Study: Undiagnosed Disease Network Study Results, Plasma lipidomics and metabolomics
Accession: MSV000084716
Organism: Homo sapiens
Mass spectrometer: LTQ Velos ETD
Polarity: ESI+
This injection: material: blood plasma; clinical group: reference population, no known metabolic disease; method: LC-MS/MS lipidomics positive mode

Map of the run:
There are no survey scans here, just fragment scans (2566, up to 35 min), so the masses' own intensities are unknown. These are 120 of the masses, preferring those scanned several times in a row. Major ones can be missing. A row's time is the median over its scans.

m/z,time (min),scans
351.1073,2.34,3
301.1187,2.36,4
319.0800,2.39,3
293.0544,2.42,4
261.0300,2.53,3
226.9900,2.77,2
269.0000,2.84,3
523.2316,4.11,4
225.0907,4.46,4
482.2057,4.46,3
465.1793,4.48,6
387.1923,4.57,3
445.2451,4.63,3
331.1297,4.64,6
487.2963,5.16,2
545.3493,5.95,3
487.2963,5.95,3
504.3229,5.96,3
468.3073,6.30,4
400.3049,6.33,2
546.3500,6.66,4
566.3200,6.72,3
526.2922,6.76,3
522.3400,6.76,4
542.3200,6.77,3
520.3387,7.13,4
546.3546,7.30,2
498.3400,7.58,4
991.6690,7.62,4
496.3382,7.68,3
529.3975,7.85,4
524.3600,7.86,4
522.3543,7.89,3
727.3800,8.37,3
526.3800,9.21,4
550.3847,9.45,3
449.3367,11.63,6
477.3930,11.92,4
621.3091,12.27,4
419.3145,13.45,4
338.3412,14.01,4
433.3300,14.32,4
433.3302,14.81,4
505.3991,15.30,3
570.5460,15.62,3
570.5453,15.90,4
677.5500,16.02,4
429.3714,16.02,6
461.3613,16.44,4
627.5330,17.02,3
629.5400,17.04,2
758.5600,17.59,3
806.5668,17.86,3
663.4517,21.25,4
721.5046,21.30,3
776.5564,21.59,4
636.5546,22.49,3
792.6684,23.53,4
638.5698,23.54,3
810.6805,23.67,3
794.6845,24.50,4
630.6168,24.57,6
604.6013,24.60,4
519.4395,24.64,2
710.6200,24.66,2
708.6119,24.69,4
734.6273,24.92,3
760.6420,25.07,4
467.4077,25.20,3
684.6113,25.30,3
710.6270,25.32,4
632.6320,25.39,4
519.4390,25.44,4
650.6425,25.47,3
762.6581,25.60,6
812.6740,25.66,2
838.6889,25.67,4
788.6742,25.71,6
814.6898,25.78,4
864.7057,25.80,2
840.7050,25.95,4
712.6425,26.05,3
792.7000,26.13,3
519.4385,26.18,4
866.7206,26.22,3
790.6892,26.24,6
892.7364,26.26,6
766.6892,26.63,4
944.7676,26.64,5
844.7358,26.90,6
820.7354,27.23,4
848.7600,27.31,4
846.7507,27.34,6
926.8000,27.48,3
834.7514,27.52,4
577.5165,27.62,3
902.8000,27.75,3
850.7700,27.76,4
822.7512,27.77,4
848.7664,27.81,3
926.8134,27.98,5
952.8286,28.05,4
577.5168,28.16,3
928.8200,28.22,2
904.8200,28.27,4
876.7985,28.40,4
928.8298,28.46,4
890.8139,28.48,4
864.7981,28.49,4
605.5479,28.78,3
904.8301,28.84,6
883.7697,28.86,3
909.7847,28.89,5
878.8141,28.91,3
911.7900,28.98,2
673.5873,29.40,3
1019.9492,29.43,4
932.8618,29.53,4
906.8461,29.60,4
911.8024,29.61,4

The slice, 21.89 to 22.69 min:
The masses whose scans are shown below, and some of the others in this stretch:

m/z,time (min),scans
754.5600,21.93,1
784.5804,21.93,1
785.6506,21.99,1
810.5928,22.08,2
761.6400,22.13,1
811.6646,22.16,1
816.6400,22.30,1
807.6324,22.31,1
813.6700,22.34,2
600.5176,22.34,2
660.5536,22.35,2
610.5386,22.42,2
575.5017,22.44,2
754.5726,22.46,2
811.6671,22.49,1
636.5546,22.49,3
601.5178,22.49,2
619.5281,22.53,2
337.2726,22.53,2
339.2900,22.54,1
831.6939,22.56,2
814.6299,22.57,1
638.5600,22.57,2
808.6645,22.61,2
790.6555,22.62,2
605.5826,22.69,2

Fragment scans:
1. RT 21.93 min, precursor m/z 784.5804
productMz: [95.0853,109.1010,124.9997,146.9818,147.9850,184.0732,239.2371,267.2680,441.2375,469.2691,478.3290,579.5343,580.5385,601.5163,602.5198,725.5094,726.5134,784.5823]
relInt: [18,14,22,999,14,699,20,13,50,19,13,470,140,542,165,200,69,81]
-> Tentative composition C42H84NNaO8P+. Likely class: Glycerophospholipids.
Peaks:
- 784.5823 precursor
- 725.5094 C39H75NaO8P+
- 579.5343 C37H71O4+
- 441.2375 C21H39NaO6P+
- 146.9818 C2H5NaO4P+

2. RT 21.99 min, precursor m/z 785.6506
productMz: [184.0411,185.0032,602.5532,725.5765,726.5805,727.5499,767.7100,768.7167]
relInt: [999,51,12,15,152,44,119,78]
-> Tentative composition C45H90N2O6P+.

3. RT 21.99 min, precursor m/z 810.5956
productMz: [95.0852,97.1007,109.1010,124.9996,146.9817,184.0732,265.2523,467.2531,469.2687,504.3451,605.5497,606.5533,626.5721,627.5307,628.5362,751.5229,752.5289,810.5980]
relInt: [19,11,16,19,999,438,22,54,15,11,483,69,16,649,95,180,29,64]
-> Ion formula C44H86NNaO8P+; adduct and structure open. This scan alone may not settle the call.
Peaks:
- 810.5980 precursor
- 751.5229 C41H77NaO8P+
- 627.5307 C39H72NaO4+
- 605.5497 C39H73O4+
- 467.2531 C23H41NaO6P+
- 146.9817 C2H5NaO4P+

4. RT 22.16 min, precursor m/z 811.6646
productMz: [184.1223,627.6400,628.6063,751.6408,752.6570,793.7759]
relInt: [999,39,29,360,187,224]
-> Ion formula C47H92N2O6P+; adduct and structure open. This scan alone may not settle the call.

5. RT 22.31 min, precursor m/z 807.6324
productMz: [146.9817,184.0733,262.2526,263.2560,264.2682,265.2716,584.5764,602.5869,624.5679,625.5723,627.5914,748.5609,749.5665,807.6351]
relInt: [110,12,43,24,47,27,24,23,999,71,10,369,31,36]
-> Tentatively the lipid SM 40:2;O2 (C45H89N2O6P, [M+Na]+).
Peaks:
- 807.6351 precursor
- 748.5609 C42H80NNaO6P+
- 264.2682 C18H34N+
- 262.2526 C18H32N+
- 146.9817 C2H5NaO4P+

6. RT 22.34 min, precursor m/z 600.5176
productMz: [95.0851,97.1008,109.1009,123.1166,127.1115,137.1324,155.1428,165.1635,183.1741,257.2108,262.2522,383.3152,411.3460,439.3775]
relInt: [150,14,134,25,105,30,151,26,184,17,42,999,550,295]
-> triacylglycerol; TG 32:0; C35H66O6; [M+NH4]+. Sum composition; the individual chains are not resolved.
Peaks:
- 439.3775 C27H51O4+
- 411.3460 C25H47O4+
- 383.3152 C23H43O4+
- 262.2522 C18H32N+
- 183.1741 C12H23O+
- 155.1428 C10H19O+
- 127.1115 C8H15O+
- 109.1009 C8H13+
- 95.0851 C7H11+

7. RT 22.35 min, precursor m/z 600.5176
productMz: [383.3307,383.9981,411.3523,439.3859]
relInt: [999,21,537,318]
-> Ion formula C35H70NO6+; adduct and structure open. Some main peaks are unassigned, so the spectrum may be mixed.

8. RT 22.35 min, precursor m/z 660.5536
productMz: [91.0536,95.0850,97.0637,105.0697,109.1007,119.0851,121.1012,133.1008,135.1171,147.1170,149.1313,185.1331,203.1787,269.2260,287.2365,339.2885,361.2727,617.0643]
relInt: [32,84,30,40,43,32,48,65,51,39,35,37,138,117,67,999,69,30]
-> Tentative composition C41H74NO5+.
Peaks:
- 361.2727 C23H37O3+
- 339.2885 C21H39O3+
- 287.2365 C20H31O+
- 269.2260 C20H29+
- 203.1787 C15H23+
- 135.1171 C10H15+
- 133.1008 C10H13+
- 121.1012 C9H13+
- 109.1007 C8H13+
- 105.0697 C8H9+
- 95.0850 C7H11+

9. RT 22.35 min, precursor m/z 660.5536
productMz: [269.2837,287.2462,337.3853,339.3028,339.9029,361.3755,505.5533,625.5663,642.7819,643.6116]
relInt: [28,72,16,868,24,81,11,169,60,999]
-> Ion formula C41H74NO5+; adduct and structure open. This scan alone may not settle the call. Some main peaks are unassigned, so the spectrum may be mixed.

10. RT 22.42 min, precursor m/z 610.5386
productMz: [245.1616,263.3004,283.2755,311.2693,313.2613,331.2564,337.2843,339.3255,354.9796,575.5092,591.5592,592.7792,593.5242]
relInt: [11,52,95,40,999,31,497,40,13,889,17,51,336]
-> Tentative composition C37H72NO5+.

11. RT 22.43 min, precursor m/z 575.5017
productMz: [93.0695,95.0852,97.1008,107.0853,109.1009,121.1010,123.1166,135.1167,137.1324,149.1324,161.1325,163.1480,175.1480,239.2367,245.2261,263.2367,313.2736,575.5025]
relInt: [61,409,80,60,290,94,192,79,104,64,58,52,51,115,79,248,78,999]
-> Ion formula C37H67O4+; adduct and structure open. Likely class: Glycerolipids.
Peaks:
- 575.5025 precursor
- 313.2736 C19H37O3+
- 263.2367 C18H31O+
- 245.2261 C18H29+
- 239.2367 C16H31O+
- 175.1480 C13H19+
- 163.1480 C12H19+
- 161.1325 C12H17+
- 149.1324 C11H17+
- 137.1324 C10H17+
- 135.1167 C10H15+
- 123.1166 C9H15+
- 121.1010 C9H13+
- 109.1009 C8H13+
- 107.0853 C8H11+
- 97.1008 C7H13+
- 95.0852 C7H11+
- 93.0695 C7H9+

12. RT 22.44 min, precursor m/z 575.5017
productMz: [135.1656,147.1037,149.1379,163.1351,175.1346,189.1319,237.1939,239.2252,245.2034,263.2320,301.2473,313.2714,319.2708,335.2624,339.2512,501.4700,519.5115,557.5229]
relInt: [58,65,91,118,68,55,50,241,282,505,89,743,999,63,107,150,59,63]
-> Tentative composition C37H67O4+.

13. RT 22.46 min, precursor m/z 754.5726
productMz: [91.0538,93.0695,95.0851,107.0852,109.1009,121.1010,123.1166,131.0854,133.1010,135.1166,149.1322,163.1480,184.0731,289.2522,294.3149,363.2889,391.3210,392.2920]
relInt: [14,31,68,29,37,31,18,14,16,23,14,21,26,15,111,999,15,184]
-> Ion formula C43H81NO7P+; adduct and structure open. Likely class: Glycerophospholipids.
Peaks:
- 392.2920 C20H43NO4P+
- 363.2889 C23H39O3+
- 294.3149 C20H40N+
- 95.0851 C7H11+

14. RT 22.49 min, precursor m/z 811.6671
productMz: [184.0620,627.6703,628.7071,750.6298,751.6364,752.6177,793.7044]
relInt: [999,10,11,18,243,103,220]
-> Tentatively the lipid SM 42:3;O2 (C47H91N2O6P, [M+H]+).
Peaks:
- 752.6177 C44H85N2O5P+•
- 751.6364 C46H88O5P+
- 184.0620 C11H8N2O+•

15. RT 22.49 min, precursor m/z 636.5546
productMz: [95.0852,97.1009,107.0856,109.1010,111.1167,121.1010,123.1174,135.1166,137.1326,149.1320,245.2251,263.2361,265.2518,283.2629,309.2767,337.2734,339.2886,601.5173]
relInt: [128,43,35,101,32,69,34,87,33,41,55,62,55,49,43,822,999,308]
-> diacylglycerol; DG 18:1_18:2; C39H70O5; [M+NH4]+. Double-bond positions are not determined.
Peaks:
- 601.5173 C39H69O4+
- 339.2886 C21H39O3+
- 337.2734 C21H37O3+
- 283.2629 C18H35O2+
- 265.2518 C18H33O+
- 263.2361 C18H31O+
- 245.2251 C18H29+
- 149.1320 C11H17+
- 135.1166 C10H15+
- 121.1010 C9H13+
- 109.1010 C8H13+
- 97.1009 C7H13+
- 95.0852 C7H11+

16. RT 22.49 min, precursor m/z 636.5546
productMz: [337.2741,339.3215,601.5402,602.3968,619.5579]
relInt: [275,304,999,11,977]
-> Tentative composition C39H74NO5+. This scan alone may not settle the call.

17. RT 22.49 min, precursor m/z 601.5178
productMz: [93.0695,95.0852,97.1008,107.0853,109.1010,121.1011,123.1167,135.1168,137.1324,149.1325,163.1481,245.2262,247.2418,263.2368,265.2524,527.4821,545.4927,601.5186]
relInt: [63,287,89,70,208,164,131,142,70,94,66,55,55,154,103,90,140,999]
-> Tentative composition C39H69O4+.
Peaks:
- 601.5186 precursor
- 545.4927 C36H65O3+
- 527.4821 C36H63O2+
- 265.2524 C18H33O+
- 263.2368 C18H31O+
- 247.2418 C18H31+
- 245.2262 C18H29+
- 163.1481 C12H19+
- 149.1325 C11H17+
- 137.1324 C10H17+
- 135.1168 C10H15+
- 123.1167 C9H15+
- 121.1011 C9H13+
- 109.1010 C8H13+
- 107.0853 C8H11+
- 97.1008 C7H13+
- 95.0852 C7H11+
- 93.0695 C7H9+

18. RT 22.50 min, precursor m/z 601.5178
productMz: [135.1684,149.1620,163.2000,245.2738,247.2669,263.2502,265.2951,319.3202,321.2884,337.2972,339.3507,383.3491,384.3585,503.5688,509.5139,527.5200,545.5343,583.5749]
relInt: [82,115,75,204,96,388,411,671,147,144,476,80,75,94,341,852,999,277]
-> Tentative composition C39H69O4+. This scan alone may not settle the call.

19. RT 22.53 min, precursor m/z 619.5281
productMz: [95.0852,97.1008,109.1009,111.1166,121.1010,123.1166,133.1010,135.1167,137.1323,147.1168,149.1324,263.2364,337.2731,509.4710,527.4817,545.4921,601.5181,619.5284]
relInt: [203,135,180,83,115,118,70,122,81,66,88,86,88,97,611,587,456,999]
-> Comes out with scan 15, and the two masses fit one molecule, C39H70O5, as [M+NH4]+ there and [M+H]+ here. So this ion is probably C39H71O5+.
Peaks:
- 619.5284 precursor
- 601.5181 C39H69O4+
- 545.4921 C36H65O3+
- 527.4817 C36H63O2+
- 509.4710 C36H61O+
- 337.2731 C21H37O3+
- 263.2364 C18H31O+
- 149.1324 C11H17+
- 147.1168 C11H15+
- 137.1323 C10H17+
- 135.1167 C10H15+
- 133.1010 C10H13+
- 123.1166 C9H15+
- 121.1010 C9H13+
- 111.1166 C8H15+
- 109.1009 C8H13+
- 97.1008 C7H13+
- 95.0852 C7H11+

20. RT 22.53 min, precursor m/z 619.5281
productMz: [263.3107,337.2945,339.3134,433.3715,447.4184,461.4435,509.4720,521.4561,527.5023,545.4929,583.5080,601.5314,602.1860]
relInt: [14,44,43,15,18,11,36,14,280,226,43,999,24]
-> Appears at about the same time as scan 15, and the two masses fit one molecule, C39H70O5, as [M+NH4]+ there and [M+H]+ here. The ion is then C39H71O5+.

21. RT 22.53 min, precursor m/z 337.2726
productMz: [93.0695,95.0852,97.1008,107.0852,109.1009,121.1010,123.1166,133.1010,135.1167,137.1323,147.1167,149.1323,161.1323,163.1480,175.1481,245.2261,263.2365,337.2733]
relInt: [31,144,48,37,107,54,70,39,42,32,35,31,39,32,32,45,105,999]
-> Ion formula C21H37O3+; adduct and structure open.
Peaks:
- 337.2733 precursor
- 263.2365 C18H31O+
- 245.2261 C18H29+
- 175.1481 C13H19+
- 163.1480 C12H19+
- 161.1323 C12H17+
- 149.1323 C11H17+
- 147.1167 C11H15+
- 137.1323 C10H17+
- 135.1167 C10H15+
- 133.1010 C10H13+
- 123.1166 C9H15+
- 121.1010 C9H13+
- 109.1009 C8H13+
- 107.0852 C8H11+
- 97.1008 C7H13+
- 95.0852 C7H11+
- 93.0695 C7H9+

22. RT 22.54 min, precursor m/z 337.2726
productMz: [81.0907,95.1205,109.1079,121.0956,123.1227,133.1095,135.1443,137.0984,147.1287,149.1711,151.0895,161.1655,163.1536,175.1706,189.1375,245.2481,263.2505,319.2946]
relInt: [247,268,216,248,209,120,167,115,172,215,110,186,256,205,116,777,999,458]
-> Tentative composition C21H37O3+.

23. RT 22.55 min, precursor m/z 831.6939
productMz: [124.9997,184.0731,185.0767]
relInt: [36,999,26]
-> Likely formula C47H95N2O7P ([M+H]+, ion C47H96N2O7P+).
Peaks:
- 184.0731 C5H15NO4P+

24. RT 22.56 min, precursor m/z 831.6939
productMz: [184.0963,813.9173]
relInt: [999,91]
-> Tentative composition C47H96N2O7P+. This scan alone may not settle the call.
Peaks:
- 184.0963 C9H14NO3+

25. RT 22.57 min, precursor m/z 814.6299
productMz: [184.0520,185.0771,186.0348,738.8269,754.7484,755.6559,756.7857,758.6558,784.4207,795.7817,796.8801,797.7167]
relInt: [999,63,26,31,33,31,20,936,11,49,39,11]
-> Tentatively the lipid PC 38:2 (C46H88NO8P, [M+H]+).

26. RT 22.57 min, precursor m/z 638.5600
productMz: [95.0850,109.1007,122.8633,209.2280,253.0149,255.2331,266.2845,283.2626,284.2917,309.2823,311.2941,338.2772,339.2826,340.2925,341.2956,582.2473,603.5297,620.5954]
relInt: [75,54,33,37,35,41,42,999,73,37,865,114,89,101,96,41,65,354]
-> Likely inorganic or metal-containing ion. This scan alone may not settle the call.

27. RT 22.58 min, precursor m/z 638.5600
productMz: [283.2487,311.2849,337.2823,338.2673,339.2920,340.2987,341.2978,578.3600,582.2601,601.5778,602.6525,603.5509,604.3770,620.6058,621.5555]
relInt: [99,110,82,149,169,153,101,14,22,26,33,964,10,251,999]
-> Tentative composition C39H74NO5+. What was isolated is the M+2 isotope of that ion.

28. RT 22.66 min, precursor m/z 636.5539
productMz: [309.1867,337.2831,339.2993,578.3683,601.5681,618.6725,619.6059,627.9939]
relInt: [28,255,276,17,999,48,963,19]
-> Tentative composition C39H74NO5+. This scan alone may not settle the call. Some main peaks are unassigned, so the spectrum may be mixed.

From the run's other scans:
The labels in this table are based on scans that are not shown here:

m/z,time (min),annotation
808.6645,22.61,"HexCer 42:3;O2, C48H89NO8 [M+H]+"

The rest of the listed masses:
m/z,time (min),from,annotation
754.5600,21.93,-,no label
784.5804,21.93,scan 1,tentatively C42H84NNaO8P+
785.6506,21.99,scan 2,tentatively C45H90N2O6P+
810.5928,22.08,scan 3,probably C44H86NNaO8P+
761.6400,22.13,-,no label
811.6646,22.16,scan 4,probably C47H92N2O6P+
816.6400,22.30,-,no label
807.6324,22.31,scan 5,"tentatively SM 40:2;O2, C45H89N2O6P [M+Na]+"
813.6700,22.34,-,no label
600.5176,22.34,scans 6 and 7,"TG 32:0, C35H66O6 [M+NH4]+"
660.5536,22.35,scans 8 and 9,tentatively C41H74NO5+
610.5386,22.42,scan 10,tentatively C37H72NO5+
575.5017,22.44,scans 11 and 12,C37H67O4+
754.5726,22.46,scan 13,C43H81NO7P+
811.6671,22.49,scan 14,"tentatively SM 42:3;O2, C47H91N2O6P [M+H]+"
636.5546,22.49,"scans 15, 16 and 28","DG 18:1_18:2, C39H70O5 [M+NH4]+"
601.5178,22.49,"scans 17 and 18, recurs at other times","tentatively C39H69O4+ (perhaps background, or a peak's tail)"
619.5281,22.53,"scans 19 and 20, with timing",probably [M+H]+ of the molecule that gives 636.5546 (DG 18:1_18:2)
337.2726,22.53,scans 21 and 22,C21H37O3+
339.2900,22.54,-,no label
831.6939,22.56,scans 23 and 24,probably C47H95N2O7P [M+H]+
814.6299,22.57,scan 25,"tentatively PC 38:2, C46H88NO8P [M+H]+"
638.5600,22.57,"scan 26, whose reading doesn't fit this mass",no label
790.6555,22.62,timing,probably [M+H-H2O]+ of the molecule that gives 808.6645 (HexCer 42:3;O2)
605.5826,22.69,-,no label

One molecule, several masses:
- At 22.49 min, 2 masses probably come from one molecule, DG 18:1_18:2 (C39H70O5): 636.5546 [M+NH4]+ and 619.5281 [M+H]+.
- At 22.61 min, 2 masses probably come from one molecule, HexCer 42:3;O2 (C48H89NO8): 808.6645 [M+H]+ and 790.6555 [M+H-H2O]+.